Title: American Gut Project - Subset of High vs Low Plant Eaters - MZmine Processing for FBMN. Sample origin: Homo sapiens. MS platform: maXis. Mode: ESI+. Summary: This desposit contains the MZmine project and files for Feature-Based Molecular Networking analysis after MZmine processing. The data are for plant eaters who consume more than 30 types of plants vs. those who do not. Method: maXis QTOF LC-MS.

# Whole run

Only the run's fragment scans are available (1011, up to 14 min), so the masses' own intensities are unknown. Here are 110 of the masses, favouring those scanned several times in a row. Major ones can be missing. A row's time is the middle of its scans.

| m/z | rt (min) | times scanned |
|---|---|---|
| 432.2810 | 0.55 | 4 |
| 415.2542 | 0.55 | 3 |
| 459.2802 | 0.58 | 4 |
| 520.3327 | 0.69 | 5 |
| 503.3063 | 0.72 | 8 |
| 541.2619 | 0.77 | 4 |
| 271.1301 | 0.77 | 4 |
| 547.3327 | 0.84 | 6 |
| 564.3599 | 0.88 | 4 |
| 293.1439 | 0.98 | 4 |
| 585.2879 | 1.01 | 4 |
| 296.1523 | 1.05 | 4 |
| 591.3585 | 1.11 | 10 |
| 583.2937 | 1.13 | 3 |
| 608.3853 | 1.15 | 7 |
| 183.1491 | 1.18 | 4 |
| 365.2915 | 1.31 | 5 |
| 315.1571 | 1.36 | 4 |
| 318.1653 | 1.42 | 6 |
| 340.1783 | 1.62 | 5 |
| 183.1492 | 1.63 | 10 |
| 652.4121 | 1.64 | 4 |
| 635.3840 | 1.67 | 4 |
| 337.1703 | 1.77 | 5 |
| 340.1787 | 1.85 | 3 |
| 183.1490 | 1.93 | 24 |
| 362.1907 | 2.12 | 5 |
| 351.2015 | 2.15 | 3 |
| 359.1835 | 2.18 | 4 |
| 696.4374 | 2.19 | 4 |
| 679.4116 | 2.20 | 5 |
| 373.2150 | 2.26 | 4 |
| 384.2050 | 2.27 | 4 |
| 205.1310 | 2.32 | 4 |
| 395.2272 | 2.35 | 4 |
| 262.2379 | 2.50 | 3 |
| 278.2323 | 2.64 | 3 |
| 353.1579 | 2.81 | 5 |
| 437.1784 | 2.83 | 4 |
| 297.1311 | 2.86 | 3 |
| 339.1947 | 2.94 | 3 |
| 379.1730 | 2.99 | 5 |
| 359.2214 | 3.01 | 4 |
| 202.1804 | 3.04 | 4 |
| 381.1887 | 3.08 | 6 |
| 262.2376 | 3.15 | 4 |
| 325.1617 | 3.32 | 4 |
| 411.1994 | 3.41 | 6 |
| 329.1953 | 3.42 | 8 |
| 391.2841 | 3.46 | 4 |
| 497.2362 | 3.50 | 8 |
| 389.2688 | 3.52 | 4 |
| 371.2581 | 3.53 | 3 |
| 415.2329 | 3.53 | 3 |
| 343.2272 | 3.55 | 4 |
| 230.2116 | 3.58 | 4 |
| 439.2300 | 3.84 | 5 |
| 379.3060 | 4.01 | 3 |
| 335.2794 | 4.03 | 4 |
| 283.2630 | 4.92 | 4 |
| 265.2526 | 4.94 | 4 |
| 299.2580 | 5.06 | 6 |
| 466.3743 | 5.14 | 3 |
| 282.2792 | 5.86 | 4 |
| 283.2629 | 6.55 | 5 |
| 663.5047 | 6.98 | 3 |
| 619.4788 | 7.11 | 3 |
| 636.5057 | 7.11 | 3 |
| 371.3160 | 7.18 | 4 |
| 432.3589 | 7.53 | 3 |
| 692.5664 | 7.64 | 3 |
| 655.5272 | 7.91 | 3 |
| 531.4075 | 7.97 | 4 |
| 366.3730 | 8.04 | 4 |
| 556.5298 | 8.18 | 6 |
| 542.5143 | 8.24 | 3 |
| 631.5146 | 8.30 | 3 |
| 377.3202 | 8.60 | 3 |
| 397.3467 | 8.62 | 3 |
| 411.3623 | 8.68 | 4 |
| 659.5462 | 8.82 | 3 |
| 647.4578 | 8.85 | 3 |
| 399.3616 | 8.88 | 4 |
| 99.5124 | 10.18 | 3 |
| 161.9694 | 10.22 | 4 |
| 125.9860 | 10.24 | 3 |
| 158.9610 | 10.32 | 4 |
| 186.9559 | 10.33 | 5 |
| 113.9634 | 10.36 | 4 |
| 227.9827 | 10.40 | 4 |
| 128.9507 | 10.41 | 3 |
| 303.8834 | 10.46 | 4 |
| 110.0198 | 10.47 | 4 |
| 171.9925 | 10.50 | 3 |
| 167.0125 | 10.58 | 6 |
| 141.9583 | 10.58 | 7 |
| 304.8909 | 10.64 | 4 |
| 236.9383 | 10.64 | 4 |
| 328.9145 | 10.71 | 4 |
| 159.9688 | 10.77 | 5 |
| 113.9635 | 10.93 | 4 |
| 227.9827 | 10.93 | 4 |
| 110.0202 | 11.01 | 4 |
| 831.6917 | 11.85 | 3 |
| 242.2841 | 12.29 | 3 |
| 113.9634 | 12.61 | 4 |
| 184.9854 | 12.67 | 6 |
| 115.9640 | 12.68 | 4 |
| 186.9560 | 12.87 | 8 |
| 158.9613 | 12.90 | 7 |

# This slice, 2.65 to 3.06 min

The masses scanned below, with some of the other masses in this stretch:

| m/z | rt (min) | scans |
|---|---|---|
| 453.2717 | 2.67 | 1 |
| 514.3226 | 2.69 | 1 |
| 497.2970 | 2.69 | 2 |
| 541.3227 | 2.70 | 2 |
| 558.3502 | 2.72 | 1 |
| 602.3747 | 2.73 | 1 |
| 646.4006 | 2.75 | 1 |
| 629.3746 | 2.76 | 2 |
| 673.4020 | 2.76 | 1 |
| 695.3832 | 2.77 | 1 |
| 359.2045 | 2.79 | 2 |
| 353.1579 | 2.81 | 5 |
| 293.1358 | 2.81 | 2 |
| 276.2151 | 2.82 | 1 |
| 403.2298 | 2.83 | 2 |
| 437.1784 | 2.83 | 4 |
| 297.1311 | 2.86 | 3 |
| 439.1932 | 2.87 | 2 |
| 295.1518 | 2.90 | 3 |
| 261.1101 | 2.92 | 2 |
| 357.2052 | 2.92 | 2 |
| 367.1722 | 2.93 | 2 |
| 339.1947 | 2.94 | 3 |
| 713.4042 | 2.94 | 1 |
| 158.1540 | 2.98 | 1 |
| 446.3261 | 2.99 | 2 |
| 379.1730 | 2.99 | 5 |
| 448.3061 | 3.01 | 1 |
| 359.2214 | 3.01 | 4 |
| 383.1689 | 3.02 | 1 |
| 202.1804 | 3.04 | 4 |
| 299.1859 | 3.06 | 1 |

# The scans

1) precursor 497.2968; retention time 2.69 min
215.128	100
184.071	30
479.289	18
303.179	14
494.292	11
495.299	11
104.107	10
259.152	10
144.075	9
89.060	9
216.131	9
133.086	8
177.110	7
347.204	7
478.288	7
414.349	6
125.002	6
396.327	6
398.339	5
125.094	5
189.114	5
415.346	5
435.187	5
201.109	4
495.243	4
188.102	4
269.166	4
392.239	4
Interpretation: By mass alone: 133.086 C6H13O3+, 104.107 C5H14NO+, 89.060 C4H9O2+.

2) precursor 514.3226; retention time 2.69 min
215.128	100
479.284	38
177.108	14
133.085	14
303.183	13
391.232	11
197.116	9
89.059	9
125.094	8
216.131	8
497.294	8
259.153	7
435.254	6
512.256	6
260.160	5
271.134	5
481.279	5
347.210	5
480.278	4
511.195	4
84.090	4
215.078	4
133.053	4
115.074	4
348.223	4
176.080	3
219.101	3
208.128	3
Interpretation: Ion C23H48NO11+, likely [M+NH4]+ of C23H44O11; structure open. A better scan would help confirm this.
Fragment ions:
- 133.085 C6H13O3+
- 197.116 C11H17O3+
- 215.128 C11H19O4+
- 259.153 C13H23O5+
- 271.134 C17H19O3+
- 479.284 C23H43O10+
- 480.278 C22H42NO10+
- 497.294 C23H45O11+
Possible structures for C23H44O11 [M+NH4]+ (probability):
- O=C(O)CCCCCCCC(=O)OCCOCCOCCOCCOCCOCCOCCO (in silico) 16%
- not listed 84%

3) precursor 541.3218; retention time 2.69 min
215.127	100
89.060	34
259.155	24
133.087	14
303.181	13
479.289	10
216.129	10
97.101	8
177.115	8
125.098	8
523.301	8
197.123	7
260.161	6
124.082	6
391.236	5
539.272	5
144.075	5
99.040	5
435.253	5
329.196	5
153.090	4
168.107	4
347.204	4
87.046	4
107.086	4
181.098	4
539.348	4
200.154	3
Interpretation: Ion C25H49O12+, likely [M+H]+ of C25H48O12; structure open. A better scan would help confirm this.
Fragment ions:
- 89.060 C4H9O2+
- 97.101 C7H13+
- 107.086 C8H11+
- 153.090 C9H13O2+
- 215.127 C11H19O4+
- 259.155 C13H23O5+
- 303.181 C15H27O6+
- 347.204 C17H31O7+
Possible structures for C25H48O12 [M+H]+ (probability):
- O=C(O)CCCCCCCC(=O)OCCOCCOCCOCCOCCOCCOCCOCCO (in silico) 15%
- not listed 85%

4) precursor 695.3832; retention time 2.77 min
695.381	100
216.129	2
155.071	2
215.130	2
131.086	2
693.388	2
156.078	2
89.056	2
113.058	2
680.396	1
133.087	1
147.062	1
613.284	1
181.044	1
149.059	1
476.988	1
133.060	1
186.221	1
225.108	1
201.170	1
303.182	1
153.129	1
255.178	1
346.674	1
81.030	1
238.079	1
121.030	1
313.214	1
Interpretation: Composition C31H60NaO15+; not identified further. Another ion of the same compound would help confirm this.

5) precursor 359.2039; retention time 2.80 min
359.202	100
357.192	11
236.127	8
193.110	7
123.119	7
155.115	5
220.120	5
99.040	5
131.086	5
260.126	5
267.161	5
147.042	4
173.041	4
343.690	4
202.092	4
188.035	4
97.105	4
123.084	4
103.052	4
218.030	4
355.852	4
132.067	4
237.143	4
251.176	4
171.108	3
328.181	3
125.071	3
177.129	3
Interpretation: Best ion formula, uncertain: C22H31O2S+.

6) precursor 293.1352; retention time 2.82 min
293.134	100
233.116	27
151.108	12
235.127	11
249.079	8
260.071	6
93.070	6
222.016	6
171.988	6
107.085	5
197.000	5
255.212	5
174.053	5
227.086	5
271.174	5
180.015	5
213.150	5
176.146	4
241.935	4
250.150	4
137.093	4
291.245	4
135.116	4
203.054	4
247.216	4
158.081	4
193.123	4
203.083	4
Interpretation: Best ion formula, uncertain: C14H22NaO5+.

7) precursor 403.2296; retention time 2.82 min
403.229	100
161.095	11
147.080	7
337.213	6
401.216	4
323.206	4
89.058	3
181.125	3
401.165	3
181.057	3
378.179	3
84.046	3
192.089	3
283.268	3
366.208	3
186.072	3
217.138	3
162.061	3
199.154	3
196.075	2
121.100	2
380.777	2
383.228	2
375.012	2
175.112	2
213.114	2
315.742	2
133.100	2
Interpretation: By mass alone: 133.100 C10H13+.

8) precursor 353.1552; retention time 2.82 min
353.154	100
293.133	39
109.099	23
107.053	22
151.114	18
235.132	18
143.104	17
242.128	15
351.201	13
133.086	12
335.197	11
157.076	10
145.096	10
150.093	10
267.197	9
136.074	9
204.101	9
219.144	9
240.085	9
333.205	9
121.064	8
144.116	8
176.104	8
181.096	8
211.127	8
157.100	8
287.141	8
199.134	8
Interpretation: Best ion formula, uncertain: C16H26NaO7+. A better scan would help confirm this.

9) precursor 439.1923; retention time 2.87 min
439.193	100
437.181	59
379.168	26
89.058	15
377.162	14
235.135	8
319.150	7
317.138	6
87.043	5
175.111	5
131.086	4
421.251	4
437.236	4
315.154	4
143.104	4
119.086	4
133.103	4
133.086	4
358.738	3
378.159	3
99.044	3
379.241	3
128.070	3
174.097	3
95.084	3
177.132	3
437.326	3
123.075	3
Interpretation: Best ion formula, uncertain: C20H32NaO9+. A better scan would help confirm this.

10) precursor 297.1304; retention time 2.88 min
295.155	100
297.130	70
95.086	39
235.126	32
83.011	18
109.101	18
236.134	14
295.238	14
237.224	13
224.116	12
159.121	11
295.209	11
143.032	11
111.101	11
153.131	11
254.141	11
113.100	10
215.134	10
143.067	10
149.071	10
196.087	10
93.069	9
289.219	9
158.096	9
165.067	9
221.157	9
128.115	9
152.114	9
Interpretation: Composition C13H22NaO6+; not identified further. A better scan would help confirm this. Some main peaks are unassigned, so the spectrum may be mixed.

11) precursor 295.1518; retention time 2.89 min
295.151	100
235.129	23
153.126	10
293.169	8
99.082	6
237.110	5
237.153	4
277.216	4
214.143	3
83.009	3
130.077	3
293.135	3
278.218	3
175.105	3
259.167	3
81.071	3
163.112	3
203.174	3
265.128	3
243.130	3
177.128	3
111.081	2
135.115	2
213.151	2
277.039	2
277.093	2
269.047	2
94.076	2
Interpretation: Best ion formula, uncertain: C14H24NaO5+.

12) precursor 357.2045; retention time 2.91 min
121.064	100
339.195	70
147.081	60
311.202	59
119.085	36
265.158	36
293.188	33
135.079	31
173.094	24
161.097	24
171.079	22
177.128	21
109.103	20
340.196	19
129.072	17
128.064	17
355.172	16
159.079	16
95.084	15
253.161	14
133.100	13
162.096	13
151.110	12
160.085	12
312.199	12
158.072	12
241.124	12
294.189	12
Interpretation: Best ion formula, uncertain: C22H29O4+. Another ion of the same compound would help confirm this.
Fragment ions:
- 119.085 C9H11+
- 121.064 C8H9O+
- 133.100 C10H13+
- 147.081 C10H11O+
- 158.072 C11H10O+•
- 177.128 C12H17O+
- 265.158 C19H21O+
- 293.188 C21H25O+
- 311.202 C21H27O2+
- 339.195 C22H27O3+

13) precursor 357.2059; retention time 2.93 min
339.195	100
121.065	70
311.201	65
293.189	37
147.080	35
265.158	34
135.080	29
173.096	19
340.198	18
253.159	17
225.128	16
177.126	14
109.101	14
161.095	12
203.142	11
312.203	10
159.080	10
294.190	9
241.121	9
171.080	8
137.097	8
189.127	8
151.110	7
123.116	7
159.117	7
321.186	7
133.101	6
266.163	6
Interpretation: Composition C22H29O4+; not identified further. Class: Steroids and steroid derivatives.
Fragment ions:
- 109.101 C8H13+
- 121.065 C8H9O+
- 123.116 C9H15+
- 133.101 C10H13+
- 135.080 C9H11O+
- 137.097 C9H13O+
- 147.080 C10H11O+
- 159.080 C11H11O+
- 159.117 C12H15+
- 161.095 C11H13O+
- 171.080 C12H11O+
- 173.096 C12H13O+
- 177.126 C12H17O+
- 189.127 C13H17O+
- 203.142 C14H19O+
- 225.128 C16H17O+
- 241.121 C16H17O2+
- 253.159 C18H21O+
- 265.158 C19H21O+
- 293.189 C21H25O+
- 311.201 C21H27O2+
- 321.186 C22H25O2+
- 339.195 C22H27O3+

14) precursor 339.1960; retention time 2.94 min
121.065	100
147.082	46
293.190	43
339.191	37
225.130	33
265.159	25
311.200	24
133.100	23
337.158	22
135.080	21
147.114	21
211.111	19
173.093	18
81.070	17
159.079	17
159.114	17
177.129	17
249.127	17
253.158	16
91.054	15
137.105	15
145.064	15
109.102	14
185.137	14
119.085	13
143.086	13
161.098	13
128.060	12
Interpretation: Composition C22H27O3+; not identified further.
Fragment ions:
- 81.070 C6H9+
- 91.054 C7H7+
- 109.102 C8H13+
- 119.085 C9H11+
- 121.065 C8H9O+
- 133.100 C10H13+
- 135.080 C9H11O+
- 143.086 C11H11+
- 145.064 C10H9O+
- 159.079 C11H11O+
- 211.111 C15H15O+
- 249.127 C18H17O+
- 253.158 C18H21O+
- 265.159 C19H21O+
- 293.190 C21H25O+
- 311.200 C21H27O2+
- 339.191 precursor
Possible structures (probability):
- CC12C=CC(=O)C=C1CCC1C2C=CC2(C)C1CCC21CCC(=O)O1 as [M+H]+ 14%
- CC(=O)C12OC1(C)CC1C3CCC4=CC(=O)C=CC4(C)C3=CCC12C as [M+H]+ 4%
- CC1CC2C3CCC4=CC(=O)C=CC4(C)C3C=CC2(C)C1(O)C(=O)CO as [M+H-H2O]+ 4%
- not listed 78%

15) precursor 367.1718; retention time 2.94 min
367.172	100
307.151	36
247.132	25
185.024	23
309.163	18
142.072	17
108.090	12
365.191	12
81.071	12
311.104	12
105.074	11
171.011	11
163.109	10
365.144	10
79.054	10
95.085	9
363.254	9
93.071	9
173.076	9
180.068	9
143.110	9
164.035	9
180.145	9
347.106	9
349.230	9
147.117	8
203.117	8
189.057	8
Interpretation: Best ion formula, uncertain: C17H28NaO7+. A better scan would help confirm this.

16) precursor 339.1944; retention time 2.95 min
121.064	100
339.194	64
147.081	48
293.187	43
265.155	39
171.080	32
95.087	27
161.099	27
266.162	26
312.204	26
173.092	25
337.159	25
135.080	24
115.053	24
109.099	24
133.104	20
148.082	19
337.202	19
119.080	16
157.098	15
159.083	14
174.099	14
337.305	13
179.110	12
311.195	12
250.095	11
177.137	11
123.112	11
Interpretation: Best ion formula, uncertain: C22H27O3+.

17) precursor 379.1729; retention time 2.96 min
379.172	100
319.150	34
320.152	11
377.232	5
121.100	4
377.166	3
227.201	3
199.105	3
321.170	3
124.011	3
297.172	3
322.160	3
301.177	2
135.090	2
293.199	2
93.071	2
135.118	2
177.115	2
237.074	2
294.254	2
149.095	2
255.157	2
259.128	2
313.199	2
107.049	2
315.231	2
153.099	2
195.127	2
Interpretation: Best ion formula, uncertain: C18H28NaO7+.
Fragment ions:
- 107.049 C7H7O+
- 149.095 C10H13O+
- 227.201 C14H27O2+
- 237.074 C10H14NaO5+
- 255.157 C12H24NaO4+
- 301.177 C17H26NaO3+
- 319.150 C16H24NaO5+
- 321.170 C18H25O5+
- 379.172 precursor

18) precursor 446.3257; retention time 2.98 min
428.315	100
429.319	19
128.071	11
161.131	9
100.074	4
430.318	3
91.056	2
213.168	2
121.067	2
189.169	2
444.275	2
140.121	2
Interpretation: Best ion formula, uncertain: C27H44NO4+. A better scan would help confirm this.
Fragment ions:
- 128.071 C6H10NO2+
- 428.315 C27H42NO3+

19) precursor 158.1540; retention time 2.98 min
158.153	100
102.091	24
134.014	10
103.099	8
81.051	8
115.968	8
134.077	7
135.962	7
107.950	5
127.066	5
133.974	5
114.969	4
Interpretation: Ion C9H20NO+, likely [M+H]+ of C9H19NO; structure open.

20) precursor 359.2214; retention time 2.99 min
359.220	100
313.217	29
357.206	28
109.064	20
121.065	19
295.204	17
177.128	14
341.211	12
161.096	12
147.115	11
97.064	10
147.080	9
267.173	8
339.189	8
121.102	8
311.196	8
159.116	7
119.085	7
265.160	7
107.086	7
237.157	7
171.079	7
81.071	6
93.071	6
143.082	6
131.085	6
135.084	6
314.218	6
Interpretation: Composition C22H31O4+; not identified further. Class: Steroids and steroid derivatives.
Fragment ions:
- 81.071 C6H9+
- 97.064 C6H9O+
- 107.086 C8H11+
- 109.064 C7H9O+
- 119.085 C9H11+
- 121.065 C8H9O+
- 121.102 C9H13+
- 131.085 C10H11+
- 147.080 C10H11O+
- 159.116 C12H15+
- 161.096 C11H13O+
- 267.173 C19H23O+
- 295.204 C21H27O+
- 313.217 C21H29O2+
- 341.211 C22H29O3+
- 359.220 precursor

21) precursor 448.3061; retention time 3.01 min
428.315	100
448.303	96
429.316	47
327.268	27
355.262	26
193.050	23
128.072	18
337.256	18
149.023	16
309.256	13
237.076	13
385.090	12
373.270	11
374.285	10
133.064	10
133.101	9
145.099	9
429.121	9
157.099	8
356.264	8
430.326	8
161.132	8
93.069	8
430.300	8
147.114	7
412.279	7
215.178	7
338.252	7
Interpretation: Best ion formula, uncertain: C26H42NO5+.

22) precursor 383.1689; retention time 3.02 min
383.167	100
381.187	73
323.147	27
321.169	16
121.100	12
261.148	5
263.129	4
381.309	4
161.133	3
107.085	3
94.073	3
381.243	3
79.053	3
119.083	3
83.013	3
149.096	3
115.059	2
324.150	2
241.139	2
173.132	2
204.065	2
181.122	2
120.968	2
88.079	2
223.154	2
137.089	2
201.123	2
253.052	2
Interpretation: Ion C17H28NaO8+, likely [M+Na]+ of C17H28O8; structure open.

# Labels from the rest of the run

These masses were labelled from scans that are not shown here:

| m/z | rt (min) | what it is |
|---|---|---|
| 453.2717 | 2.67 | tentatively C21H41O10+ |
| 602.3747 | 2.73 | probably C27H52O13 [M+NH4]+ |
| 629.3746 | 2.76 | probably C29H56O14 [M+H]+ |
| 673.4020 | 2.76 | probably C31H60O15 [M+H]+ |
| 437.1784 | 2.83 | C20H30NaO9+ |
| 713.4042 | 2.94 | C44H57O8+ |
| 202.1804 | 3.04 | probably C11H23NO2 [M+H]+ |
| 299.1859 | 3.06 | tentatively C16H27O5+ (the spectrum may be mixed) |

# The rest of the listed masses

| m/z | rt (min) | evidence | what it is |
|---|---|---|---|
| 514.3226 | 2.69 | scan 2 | probably C23H44O11 [M+NH4]+ |
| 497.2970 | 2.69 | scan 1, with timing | probably [M+H]+ of the molecule that gives 514.3226 (C23H44O11) |
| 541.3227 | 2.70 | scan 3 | probably C25H48O12 [M+H]+ |
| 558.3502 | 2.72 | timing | probably [M+NH4]+ of the molecule that gives 541.3227 (C25H48O12) |
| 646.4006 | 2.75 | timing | probably [M+NH4]+ of the molecule that gives 629.3746 (C29H56O14) |
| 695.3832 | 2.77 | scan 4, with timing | probably [M+Na]+ of the molecule that gives 673.4020 (C31H60O15) |
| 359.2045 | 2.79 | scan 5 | tentatively C22H31O2S+ |
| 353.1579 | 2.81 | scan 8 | tentatively C16H26NaO7+ |
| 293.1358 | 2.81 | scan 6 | tentatively C14H22NaO5+ |
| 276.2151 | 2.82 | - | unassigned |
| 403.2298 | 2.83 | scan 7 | unassigned |
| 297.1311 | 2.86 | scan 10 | probably C13H22NaO6+ (the spectrum may be mixed) |
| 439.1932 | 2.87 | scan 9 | tentatively C20H32NaO9+ |
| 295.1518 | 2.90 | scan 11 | tentatively C14H24NaO5+ |
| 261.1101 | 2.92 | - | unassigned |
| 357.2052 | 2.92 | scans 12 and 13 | tentatively C22H29O4+ |
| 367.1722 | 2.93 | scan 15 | tentatively C17H28NaO7+ |
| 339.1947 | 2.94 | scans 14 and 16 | C22H27O3+ |
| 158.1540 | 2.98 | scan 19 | probably C9H19NO [M+H]+ |
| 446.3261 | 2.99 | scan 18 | tentatively C27H44NO4+ |
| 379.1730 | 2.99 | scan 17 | tentatively C18H28NaO7+ |
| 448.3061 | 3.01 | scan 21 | tentatively C26H42NO5+ |
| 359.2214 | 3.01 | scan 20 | C22H31O4+ |
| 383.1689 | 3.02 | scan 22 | probably C17H28O8 [M+Na]+ |

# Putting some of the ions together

- At 2.69 min, 2 masses probably come from one molecule, C23H44O11: 514.3226 [M+NH4]+ and 497.2970 [M+H]+.
- At 2.70 min, 2 masses probably come from one molecule, C25H48O12: 541.3227 [M+H]+ and 558.3502 [M+NH4]+.
- At 2.76 min, 2 masses probably come from one molecule, C29H56O14: 629.3746 [M+H]+ and 646.4006 [M+NH4]+.
- At 2.76 min, 2 masses probably come from one molecule, C31H60O15: 673.4020 [M+H]+ and 695.3832 [M+Na]+.